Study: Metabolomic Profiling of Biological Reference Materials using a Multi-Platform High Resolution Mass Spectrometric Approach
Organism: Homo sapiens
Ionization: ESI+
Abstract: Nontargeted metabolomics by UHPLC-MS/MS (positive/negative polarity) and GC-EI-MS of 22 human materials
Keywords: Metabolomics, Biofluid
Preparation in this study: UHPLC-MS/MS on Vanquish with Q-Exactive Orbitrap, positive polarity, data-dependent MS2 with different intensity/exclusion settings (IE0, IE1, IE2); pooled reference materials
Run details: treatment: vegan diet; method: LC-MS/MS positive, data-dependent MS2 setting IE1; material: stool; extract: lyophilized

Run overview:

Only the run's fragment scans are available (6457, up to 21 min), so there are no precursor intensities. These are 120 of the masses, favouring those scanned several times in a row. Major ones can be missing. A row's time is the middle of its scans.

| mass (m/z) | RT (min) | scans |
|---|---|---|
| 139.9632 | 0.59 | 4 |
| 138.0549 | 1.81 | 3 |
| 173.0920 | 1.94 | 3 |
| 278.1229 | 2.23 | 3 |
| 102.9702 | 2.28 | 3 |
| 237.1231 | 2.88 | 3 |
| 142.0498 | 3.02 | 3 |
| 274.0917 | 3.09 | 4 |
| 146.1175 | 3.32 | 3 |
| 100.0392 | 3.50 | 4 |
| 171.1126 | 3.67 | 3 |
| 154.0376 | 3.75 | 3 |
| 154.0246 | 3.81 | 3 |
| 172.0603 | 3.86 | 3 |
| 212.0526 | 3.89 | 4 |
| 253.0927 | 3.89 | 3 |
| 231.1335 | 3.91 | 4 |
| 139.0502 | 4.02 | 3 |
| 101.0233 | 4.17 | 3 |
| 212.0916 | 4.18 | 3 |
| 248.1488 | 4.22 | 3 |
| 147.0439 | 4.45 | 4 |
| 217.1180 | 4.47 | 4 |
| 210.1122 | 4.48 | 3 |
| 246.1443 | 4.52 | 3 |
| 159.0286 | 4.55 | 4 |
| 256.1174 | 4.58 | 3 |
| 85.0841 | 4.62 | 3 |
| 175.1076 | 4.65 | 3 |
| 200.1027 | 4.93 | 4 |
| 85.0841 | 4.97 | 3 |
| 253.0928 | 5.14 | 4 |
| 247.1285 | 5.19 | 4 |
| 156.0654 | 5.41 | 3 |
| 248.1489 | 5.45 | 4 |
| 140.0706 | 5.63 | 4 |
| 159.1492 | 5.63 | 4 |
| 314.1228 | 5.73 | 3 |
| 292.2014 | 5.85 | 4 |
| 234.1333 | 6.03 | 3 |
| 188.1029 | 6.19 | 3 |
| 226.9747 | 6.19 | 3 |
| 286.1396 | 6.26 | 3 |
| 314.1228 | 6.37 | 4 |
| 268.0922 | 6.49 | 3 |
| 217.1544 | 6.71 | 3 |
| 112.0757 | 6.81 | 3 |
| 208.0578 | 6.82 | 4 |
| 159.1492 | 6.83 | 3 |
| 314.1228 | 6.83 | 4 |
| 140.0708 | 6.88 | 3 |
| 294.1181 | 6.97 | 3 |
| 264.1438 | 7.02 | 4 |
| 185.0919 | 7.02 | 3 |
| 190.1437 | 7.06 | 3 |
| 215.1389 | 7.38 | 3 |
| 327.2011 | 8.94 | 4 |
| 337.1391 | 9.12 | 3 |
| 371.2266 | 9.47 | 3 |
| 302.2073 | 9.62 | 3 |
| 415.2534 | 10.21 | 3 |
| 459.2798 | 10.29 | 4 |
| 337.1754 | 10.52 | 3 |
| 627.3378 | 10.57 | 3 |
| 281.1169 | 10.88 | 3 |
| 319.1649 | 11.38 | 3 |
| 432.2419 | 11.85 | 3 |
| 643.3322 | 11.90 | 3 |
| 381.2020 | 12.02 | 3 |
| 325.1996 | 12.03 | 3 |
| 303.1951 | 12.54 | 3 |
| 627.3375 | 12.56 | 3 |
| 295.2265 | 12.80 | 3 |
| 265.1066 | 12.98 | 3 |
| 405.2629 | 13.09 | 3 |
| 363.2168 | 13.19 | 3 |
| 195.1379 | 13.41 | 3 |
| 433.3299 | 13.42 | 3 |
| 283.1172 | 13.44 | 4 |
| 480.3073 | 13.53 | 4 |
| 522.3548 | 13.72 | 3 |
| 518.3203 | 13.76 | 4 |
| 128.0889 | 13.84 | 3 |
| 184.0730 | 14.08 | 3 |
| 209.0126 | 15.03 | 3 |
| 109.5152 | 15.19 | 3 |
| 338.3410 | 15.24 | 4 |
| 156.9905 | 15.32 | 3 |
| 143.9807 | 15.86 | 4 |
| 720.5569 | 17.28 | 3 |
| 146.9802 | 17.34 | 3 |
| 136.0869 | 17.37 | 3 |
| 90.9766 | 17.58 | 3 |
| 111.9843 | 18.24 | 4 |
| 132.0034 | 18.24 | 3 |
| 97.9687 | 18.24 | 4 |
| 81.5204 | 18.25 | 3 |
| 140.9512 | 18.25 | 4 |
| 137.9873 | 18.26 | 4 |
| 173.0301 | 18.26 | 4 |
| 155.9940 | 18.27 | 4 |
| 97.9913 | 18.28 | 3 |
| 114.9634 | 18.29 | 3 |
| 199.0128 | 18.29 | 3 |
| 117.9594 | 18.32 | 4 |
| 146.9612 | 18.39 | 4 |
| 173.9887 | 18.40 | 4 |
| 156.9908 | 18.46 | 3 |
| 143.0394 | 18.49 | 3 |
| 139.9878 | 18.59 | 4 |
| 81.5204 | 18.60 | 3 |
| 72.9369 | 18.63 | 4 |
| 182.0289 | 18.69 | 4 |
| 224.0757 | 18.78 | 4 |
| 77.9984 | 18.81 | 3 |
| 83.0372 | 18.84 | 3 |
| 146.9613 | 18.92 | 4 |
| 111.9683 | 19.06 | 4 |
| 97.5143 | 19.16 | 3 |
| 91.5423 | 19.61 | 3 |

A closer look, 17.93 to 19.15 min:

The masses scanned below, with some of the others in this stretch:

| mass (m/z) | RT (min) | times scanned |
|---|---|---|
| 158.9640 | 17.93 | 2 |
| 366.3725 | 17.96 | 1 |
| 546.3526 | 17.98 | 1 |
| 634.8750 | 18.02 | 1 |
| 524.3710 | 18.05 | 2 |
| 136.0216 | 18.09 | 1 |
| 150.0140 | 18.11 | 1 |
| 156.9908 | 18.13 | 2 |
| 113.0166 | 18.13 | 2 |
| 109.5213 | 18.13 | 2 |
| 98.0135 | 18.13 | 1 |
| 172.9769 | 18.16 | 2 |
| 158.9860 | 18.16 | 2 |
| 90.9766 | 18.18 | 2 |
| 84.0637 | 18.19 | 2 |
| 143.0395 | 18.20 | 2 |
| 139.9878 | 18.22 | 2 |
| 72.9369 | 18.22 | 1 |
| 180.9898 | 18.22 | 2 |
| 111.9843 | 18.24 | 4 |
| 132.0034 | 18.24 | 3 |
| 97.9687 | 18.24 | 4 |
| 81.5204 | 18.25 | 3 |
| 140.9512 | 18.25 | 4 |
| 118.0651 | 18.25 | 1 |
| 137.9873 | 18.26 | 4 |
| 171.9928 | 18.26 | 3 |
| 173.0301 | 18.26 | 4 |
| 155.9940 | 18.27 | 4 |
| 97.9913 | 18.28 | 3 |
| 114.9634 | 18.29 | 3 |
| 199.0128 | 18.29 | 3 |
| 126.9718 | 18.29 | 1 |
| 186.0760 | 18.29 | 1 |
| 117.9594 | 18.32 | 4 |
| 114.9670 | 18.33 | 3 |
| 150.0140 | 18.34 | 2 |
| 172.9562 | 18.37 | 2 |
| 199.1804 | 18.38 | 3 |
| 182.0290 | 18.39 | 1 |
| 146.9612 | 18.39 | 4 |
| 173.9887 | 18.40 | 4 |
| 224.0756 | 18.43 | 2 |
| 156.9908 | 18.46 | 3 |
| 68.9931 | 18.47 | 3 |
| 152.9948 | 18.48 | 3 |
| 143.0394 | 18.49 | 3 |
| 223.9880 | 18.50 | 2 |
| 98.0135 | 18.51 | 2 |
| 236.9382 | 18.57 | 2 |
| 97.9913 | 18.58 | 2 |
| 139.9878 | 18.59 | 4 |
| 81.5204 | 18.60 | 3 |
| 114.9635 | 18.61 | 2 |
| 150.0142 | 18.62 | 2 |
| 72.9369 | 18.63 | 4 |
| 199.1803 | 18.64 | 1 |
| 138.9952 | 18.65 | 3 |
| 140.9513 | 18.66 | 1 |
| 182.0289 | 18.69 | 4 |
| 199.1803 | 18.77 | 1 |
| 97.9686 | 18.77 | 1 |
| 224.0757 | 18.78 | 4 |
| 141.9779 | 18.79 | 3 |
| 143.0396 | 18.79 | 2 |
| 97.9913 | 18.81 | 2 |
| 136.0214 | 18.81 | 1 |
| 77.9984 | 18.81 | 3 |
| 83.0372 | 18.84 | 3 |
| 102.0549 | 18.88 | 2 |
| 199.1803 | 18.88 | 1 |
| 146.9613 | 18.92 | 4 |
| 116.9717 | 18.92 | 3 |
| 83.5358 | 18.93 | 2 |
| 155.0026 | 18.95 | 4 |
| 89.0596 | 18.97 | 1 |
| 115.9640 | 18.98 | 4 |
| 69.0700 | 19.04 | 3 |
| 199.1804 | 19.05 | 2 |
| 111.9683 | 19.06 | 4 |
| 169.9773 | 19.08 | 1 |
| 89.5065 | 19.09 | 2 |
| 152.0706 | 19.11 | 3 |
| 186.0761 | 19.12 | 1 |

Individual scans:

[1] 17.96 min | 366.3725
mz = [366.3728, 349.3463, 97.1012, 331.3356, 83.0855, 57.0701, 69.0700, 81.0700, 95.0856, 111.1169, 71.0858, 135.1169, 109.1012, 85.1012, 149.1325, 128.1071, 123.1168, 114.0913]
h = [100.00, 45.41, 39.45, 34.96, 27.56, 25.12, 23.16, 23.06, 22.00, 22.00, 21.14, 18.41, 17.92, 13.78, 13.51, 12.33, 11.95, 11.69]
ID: A weak lead: FA 24:1 amide, C24H47NO, [M+H]+. (p = 0.53).
Peak assignments:
366.3728: C24H48NO+ precursor
349.3463: C24H45O+
331.3356: C24H43+
149.1325: C11H17+
135.1169: C10H15+
128.1071: C7H14NO+
123.1168: C9H15+
114.0913: C6H12NO+
111.1169: C8H15+
109.1012: C8H13+
97.1012: C7H13+
95.0856: C7H11+
85.1012: C6H13+
83.0855: C6H11+
81.0700: C6H9+
71.0858: C5H11+
69.0700: C5H9+
57.0701: C4H9+

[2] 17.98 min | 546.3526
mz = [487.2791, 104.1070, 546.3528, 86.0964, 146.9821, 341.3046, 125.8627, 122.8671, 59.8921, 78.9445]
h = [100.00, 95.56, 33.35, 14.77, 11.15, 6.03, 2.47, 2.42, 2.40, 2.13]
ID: Lipid LPC 18:0 (C26H54NO7P, [M+Na]+), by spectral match.
Peak assignments:
546.3528: C26H54NNaO7P+ precursor
487.2791: C23H45NaO7P+
341.3046: C21H41O3+
146.9821: C2H5NaO4P+
104.1070: C5H14NO+
86.0964: C5H12N+

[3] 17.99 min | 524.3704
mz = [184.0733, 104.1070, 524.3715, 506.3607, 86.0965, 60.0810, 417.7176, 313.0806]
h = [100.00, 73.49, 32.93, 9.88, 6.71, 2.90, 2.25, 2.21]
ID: Fragments are those of a lysophosphatidylcholine. Mass fits LPC 18:0, C26H54NO7P, as [M+H]+.
Peak assignments:
524.3715: C26H55NO7P+ precursor
506.3607: C26H53NO6P+
184.0733: C5H15NO4P+
104.1070: C5H14NO+
86.0965: C5H12N+

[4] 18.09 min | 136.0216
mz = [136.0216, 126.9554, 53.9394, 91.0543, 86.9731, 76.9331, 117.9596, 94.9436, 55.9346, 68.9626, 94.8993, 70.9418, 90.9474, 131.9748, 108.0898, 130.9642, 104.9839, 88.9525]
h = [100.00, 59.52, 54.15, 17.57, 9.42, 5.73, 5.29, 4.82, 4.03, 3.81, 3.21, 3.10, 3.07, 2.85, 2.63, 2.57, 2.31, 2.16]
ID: Likely inorganic or metal-containing ion. (p = 0.80)

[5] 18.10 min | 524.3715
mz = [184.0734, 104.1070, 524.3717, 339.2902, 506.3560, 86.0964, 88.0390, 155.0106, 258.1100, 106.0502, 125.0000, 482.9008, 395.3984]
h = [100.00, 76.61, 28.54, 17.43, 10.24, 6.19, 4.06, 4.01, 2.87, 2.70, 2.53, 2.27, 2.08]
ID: lysophosphatidylcholine; LPC 18:0; C26H54NO7P; [M+H]+. The spectrum gives chain length, not branching or attachment site.
Peak assignments:
524.3717: C26H55NO7P+ precursor
339.2902: C21H39O3+
184.0734: C5H15NO4P+
155.0106: C3H8O5P+
104.1070: C5H14NO+
88.0390: C3H6NO2+
86.0964: C5H12N+

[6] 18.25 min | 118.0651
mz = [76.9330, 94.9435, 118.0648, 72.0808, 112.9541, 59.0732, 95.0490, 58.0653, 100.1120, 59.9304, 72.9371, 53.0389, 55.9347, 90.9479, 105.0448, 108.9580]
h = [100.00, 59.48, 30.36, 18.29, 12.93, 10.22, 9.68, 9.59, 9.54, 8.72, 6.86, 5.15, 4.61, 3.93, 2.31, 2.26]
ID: Ion formula C8H8N+; adduct and structure open.

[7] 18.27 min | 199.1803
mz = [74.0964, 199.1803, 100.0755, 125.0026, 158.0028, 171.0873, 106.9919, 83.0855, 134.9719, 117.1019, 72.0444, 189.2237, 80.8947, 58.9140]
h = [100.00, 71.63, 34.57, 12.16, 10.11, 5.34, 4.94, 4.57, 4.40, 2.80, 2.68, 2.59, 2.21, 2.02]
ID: Ion C11H23N2O+, likely [M+H]+ of C11H22N2O; structure open. (p = 0.94).
Possible structures for C11H22N2O [M+H]+ (probability):
3-cyclohexyl-1,1-diethylurea, CCN(CC)C(=O)NC1CCCCC1, p=0.45
not listed, p=0.55
Peak assignments:
199.1803: C11H23N2O+ precursor
100.0755: C5H10NO+
83.0855: C6H11+
74.0964: C4H12N+

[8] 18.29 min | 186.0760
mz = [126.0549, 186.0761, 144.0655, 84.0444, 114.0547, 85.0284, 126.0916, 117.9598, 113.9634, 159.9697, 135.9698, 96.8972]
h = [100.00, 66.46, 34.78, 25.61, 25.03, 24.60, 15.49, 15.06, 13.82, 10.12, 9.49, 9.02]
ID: Ion formula C8H12NO4+; adduct and structure open. (p = 1.00).
Possible structures for C8H13NO5 [M+H-H2O]+ (probability):
CC1=NC2C(O1)OC(CO)C(O)C2O, p=0.11
2-Acetamidoglucal, CC(=O)NC1=COC(CO)C(O)C1O, p=0.04
CC(=O)NC1C2OCC(O2)C(O)C1O, p=0.04
not listed, p=0.81
Peak assignments:
186.0761: C8H12NO4+ precursor
144.0655: C6H10NO3+
126.0549: C6H8NO2+
114.0547: C5H8NO2+
85.0284: C4H5O2+
84.0444: C4H6NO+

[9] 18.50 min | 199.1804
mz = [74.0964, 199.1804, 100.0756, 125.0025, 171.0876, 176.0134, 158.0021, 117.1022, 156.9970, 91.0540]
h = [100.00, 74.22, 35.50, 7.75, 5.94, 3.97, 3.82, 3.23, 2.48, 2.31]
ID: Ion C11H23N2O+, likely [M+H]+ of C11H22N2O; structure open. (p = 0.98). Likely class: Organic carbonic acids and derivatives.
Possible structures for C11H22N2O [M+H]+ (probability):
3-cyclohexyl-1,1-diethylurea, CCN(CC)C(=O)NC1CCCCC1, p=0.18
3-(cyclopentylmethyl)-1,1-diethylurea, CCN(CC)C(=O)NCC1CCCC1, p=0.04
not listed, p=0.78
Peak assignments:
199.1804: C11H23N2O+ precursor
100.0756: C5H10NO+
74.0964: C4H12N+

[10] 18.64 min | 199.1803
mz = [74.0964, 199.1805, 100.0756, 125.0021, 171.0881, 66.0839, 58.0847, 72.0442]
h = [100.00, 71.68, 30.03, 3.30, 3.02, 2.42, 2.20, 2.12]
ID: Ion C11H23N2O+, likely [M+H]+ of C11H22N2O; structure open. (p = 0.98). Likely class: Organic carbonic acids and derivatives.
Possible structures for C11H22N2O [M+H]+ (probability):
3-cyclohexyl-1,1-diethylurea, CCN(CC)C(=O)NC1CCCCC1, p=0.18
3-(cyclopentylmethyl)-1,1-diethylurea, CCN(CC)C(=O)NCC1CCCC1, p=0.04
not listed, p=0.78
Peak assignments:
199.1805: C11H23N2O+ precursor
100.0756: C5H10NO+
74.0964: C4H12N+

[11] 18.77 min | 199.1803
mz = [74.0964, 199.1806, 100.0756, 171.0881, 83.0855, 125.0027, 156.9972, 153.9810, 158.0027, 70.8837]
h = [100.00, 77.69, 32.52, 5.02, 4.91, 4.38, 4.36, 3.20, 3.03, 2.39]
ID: Ion C11H23N2O+, likely [M+H]+ of C11H22N2O; structure open. (p = 0.98).
Possible structures for C11H22N2O [M+H]+ (probability):
3-cyclohexyl-1,1-diethylurea, CCN(CC)C(=O)NC1CCCCC1, p=0.18
3-(cyclopentylmethyl)-1,1-diethylurea, CCN(CC)C(=O)NCC1CCCC1, p=0.04
not listed, p=0.78
Peak assignments:
199.1806: C11H23N2O+ precursor
100.0756: C5H10NO+
83.0855: C6H11+
74.0964: C4H12N+

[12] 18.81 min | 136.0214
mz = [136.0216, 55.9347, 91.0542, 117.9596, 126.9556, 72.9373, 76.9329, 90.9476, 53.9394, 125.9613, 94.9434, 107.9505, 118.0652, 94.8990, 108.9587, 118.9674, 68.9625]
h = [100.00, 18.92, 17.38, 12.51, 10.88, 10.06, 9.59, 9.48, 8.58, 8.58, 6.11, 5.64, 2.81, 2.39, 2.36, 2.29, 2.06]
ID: Likely inorganic or metal-containing ion. (p = 0.80)

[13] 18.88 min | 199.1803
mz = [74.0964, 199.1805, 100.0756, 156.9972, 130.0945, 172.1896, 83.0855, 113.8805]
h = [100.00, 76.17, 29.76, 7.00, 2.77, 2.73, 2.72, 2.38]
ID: Ion C11H23N2O+, likely [M+H]+ of C11H22N2O; structure open. (p = 0.94). Likely class: Organic carbonic acids and derivatives.
Possible structures for C11H22N2O [M+H]+ (probability):
3-cyclohexyl-1,1-diethylurea, CCN(CC)C(=O)NC1CCCCC1, p=0.20
not listed, p=0.80
Peak assignments:
199.1805: C11H23N2O+ precursor
100.0756: C5H10NO+
74.0964: C4H12N+

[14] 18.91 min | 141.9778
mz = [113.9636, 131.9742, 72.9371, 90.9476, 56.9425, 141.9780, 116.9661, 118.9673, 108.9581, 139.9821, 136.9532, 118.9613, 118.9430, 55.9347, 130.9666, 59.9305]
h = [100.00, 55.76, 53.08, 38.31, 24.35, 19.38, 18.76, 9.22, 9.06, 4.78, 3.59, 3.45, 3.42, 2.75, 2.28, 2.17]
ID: Likely inorganic or metal-containing ion. (p = 0.80)

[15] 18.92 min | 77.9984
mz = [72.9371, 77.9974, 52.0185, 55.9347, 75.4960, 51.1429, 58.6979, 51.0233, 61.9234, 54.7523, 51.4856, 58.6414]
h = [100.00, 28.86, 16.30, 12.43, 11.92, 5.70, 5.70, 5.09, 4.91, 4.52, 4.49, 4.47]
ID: Likely inorganic or metal-containing ion. (p = 0.80)

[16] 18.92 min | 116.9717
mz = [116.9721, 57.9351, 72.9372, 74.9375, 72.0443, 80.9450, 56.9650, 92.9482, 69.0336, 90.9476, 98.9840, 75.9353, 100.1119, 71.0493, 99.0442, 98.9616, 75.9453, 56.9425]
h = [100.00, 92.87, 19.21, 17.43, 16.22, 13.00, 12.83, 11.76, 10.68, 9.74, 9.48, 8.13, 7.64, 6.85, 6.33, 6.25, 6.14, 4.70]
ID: Likely inorganic or metal-containing ion. (p = 0.80)

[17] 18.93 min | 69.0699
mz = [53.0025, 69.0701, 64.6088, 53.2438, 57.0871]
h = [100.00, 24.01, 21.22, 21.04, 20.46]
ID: Tentative composition C5H9+. This ion alone may not settle the call.

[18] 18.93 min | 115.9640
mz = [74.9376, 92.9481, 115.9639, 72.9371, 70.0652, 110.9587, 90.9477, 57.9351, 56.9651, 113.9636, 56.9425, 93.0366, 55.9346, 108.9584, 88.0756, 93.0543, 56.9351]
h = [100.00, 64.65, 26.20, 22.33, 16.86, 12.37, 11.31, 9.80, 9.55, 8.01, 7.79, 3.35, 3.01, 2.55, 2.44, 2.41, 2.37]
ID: Likely nickel adduct ion: NiC2H4NO+. (p = 0.82)

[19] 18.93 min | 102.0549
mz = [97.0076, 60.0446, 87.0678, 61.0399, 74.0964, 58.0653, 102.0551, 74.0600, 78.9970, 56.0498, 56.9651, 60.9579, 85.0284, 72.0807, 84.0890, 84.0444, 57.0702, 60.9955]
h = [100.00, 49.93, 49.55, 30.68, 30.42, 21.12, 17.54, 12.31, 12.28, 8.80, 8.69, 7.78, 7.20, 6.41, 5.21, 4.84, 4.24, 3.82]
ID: Ion C4H8NO2+, likely [M+H]+ of C4H7NO2; structure open.

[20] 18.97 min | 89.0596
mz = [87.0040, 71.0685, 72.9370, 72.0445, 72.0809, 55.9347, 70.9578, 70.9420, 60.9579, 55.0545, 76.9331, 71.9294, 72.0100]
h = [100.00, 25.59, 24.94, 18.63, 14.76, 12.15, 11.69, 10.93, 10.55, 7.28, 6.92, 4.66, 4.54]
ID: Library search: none. Formula: undetermined. By mass alone: 55.0545 C4H7+.

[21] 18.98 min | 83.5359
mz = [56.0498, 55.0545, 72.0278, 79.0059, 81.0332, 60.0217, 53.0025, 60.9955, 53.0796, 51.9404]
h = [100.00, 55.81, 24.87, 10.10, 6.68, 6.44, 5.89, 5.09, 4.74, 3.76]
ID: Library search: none. Formula: undetermined.

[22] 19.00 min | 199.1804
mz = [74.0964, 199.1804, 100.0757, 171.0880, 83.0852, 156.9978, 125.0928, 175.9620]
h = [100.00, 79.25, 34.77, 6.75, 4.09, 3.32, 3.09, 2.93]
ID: Ion C11H23N2O+, likely [M+H]+ of C11H22N2O; structure open. (p = 0.98). Likely class: Organic carbonic acids and derivatives.
Possible structures for C11H22N2O [M+H]+ (probability):
3-cyclohexyl-1,1-diethylurea, CCN(CC)C(=O)NC1CCCCC1, p=0.18
3-(cyclopentylmethyl)-1,1-diethylurea, CCN(CC)C(=O)NCC1CCCC1, p=0.04
not listed, p=0.78
Peak assignments:
199.1804: C11H23N2O+ precursor
100.0757: C5H10NO+
83.0852: C6H11+
74.0964: C4H12N+

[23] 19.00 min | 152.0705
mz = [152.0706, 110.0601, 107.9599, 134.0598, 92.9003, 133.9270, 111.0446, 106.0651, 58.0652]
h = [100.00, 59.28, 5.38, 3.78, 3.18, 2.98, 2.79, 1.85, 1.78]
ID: Ion formula C8H10NO2+; adduct and structure open. (p = 1.00).
Peak assignments:
152.0706: C8H10NO2+ precursor
134.0598: C8H8NO+
111.0446: C6H7O2+
110.0601: C6H8NO+

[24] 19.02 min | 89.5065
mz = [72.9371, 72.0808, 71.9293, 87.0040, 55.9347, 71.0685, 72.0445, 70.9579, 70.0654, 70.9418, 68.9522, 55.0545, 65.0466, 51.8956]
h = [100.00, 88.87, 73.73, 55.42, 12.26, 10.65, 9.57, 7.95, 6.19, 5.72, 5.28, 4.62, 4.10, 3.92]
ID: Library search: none. Formula: undetermined.

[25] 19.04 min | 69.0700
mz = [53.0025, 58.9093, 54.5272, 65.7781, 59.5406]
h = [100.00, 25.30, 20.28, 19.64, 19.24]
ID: Tentative composition C5H9+. This scan alone may not settle the call.

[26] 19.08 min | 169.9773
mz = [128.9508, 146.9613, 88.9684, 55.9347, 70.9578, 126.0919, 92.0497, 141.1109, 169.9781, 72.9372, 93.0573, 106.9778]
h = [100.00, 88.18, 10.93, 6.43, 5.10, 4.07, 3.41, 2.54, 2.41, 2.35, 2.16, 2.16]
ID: Likely inorganic or metal-containing ion. (p = 0.80)

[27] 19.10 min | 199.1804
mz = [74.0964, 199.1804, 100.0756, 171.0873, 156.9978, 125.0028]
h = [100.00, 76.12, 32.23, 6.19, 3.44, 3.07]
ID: Ion C11H23N2O+, likely [M+H]+ of C11H22N2O; structure open. (p = 0.98). Likely class: Organic carbonic acids and derivatives.
Possible structures for C11H22N2O [M+H]+ (probability):
3-cyclohexyl-1,1-diethylurea, CCN(CC)C(=O)NC1CCCCC1, p=0.18
3-(cyclopentylmethyl)-1,1-diethylurea, CCN(CC)C(=O)NCC1CCCC1, p=0.04
not listed, p=0.78
Peak assignments:
199.1804: C11H23N2O+ precursor
100.0756: C5H10NO+
74.0964: C4H12N+

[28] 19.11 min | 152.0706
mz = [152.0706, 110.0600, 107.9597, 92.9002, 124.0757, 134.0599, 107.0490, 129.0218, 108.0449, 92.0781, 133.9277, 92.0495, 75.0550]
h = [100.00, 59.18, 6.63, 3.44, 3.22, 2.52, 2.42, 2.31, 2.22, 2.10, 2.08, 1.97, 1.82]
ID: Ion formula C8H10NO2+; adduct and structure open. (p = 1.00).
Peak assignments:
152.0706: C8H10NO2+ precursor
134.0599: C8H8NO+
124.0757: C7H10NO+
110.0600: C6H8NO+
107.0490: C7H7O+

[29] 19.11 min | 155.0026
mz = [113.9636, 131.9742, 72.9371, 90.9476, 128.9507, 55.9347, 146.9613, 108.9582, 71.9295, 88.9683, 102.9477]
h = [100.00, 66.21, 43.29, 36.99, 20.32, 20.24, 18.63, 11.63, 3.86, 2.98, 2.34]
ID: Likely inorganic or metal-containing ion. (p = 0.80)

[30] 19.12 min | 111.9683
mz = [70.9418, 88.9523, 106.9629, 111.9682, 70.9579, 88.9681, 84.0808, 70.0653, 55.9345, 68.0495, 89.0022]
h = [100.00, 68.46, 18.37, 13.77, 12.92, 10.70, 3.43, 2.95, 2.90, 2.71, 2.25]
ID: Likely inorganic or metal-containing ion. (p = 0.80)

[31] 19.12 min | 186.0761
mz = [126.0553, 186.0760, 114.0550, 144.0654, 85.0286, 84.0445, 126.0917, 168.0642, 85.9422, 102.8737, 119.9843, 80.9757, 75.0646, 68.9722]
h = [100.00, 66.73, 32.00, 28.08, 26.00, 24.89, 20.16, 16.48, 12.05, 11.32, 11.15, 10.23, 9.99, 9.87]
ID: Ion formula C8H12NO4+; adduct and structure open. (p = 1.00).
Possible structures for C8H13NO5 [M+H-H2O]+ (probability):
CC1=NC2C(O1)OC(CO)C(O)C2O, p=0.11
2-Acetamidoglucal, CC(=O)NC1=COC(CO)C(O)C1O, p=0.04
CC(=O)NC1C2OCC(O2)C(O)C1O, p=0.04
not listed, p=0.81
Peak assignments:
186.0760: C8H12NO4+ precursor
144.0654: C6H10NO3+
126.0553: C6H8NO2+
114.0550: C5H8NO2+
85.0286: C4H5O2+
84.0445: C4H6NO+

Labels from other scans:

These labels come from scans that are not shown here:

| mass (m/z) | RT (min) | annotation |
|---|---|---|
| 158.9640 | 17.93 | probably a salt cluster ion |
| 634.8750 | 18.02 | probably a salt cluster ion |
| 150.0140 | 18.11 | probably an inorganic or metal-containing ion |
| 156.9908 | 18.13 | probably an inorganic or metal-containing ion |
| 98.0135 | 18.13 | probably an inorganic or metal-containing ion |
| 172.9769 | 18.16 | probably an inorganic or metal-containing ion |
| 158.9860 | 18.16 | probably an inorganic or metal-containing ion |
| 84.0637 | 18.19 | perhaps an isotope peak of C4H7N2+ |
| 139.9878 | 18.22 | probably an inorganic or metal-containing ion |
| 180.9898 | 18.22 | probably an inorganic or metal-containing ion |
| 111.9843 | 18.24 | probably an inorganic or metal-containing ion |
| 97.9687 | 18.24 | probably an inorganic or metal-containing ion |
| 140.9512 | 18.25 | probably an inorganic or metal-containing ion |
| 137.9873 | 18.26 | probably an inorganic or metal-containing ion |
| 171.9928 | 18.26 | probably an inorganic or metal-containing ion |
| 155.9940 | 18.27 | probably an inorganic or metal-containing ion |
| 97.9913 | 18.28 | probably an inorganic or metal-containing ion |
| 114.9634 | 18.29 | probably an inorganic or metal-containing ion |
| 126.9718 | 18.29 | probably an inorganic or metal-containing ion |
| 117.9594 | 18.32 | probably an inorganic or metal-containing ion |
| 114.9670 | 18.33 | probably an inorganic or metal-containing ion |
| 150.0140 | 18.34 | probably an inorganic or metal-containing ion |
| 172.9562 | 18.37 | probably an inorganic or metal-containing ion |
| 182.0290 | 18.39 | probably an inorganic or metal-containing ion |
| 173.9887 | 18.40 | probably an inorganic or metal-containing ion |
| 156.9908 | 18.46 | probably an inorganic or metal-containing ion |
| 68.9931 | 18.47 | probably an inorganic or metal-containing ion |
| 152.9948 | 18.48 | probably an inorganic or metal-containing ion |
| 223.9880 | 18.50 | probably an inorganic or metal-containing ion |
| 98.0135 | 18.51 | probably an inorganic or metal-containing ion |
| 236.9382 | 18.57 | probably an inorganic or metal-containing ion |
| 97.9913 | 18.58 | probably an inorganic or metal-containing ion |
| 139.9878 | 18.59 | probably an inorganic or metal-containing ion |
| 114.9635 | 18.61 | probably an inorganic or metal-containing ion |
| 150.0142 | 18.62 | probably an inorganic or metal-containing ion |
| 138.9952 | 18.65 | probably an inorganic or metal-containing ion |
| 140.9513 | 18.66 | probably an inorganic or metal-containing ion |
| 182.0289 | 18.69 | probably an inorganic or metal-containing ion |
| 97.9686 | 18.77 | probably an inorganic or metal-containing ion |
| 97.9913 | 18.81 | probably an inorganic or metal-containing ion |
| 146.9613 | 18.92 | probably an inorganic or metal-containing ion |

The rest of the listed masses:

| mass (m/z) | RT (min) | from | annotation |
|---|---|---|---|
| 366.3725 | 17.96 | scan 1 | tentatively FA 24:1 amide, C24H47NO [M+H]+, usually a lab contaminant |
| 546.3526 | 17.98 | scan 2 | putatively LPC 18:0, C26H54NO7P [M+Na]+ |
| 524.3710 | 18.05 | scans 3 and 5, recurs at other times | LPC 18:0, C26H54NO7P [M+H]+ (perhaps background, or a peak's tail) |
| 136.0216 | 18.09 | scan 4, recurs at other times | probably an inorganic or metal-containing ion (perhaps background, or a peak's tail) |
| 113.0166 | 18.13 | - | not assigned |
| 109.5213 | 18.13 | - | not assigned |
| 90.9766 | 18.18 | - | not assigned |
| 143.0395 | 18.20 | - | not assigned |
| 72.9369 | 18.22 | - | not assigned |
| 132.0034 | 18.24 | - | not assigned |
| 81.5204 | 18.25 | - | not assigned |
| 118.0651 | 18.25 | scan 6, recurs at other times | probably C8H8N+ (perhaps background, or a peak's tail) |
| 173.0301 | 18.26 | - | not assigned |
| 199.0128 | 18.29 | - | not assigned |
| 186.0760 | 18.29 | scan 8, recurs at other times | C8H12NO4+ (perhaps background, or a peak's tail) |
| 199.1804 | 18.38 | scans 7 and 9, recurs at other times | probably C11H22N2O [M+H]+ (perhaps background, or a peak's tail) |
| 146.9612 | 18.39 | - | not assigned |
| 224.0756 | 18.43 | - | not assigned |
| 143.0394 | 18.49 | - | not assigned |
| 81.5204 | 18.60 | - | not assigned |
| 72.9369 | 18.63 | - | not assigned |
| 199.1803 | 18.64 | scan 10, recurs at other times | probably C11H22N2O [M+H]+ (perhaps background, or a peak's tail) |
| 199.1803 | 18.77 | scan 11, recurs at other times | probably C11H22N2O [M+H]+ (perhaps background, or a peak's tail) |
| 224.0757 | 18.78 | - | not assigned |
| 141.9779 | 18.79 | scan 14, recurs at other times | probably an inorganic or metal-containing ion (perhaps background, or a peak's tail) |
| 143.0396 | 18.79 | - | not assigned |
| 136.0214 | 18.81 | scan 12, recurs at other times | probably an inorganic or metal-containing ion (perhaps background, or a peak's tail) |
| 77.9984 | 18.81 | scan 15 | probably an inorganic or metal-containing ion |
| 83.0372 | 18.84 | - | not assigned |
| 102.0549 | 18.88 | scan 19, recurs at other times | probably C4H7NO2 [M+H]+ (perhaps background, or a peak's tail) |
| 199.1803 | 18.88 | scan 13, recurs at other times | probably C11H22N2O [M+H]+ (perhaps background, or a peak's tail) |
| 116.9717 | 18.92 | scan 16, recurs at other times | probably an inorganic or metal-containing ion (perhaps background, or a peak's tail) |
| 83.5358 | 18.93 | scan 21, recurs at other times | not assigned (perhaps background, or a peak's tail) |
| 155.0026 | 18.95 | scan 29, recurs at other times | probably an inorganic or metal-containing ion (perhaps background, or a peak's tail) |
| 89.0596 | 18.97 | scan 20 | not assigned |
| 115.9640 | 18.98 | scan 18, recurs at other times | probably a nickel adduct ion (perhaps background, or a peak's tail) |
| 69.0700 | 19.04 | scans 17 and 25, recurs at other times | tentatively C5H9+ (perhaps background, or a peak's tail) |
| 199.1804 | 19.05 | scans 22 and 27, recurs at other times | probably C11H22N2O [M+H]+ (perhaps background, or a peak's tail) |
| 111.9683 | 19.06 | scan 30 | probably an inorganic or metal-containing ion |
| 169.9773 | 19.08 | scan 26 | probably an inorganic or metal-containing ion |
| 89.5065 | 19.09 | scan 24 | not assigned |
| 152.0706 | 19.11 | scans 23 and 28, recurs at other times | C8H10NO2+ (perhaps background, or a peak's tail) |
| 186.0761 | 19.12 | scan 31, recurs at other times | C8H12NO4+ (perhaps background, or a peak's tail) |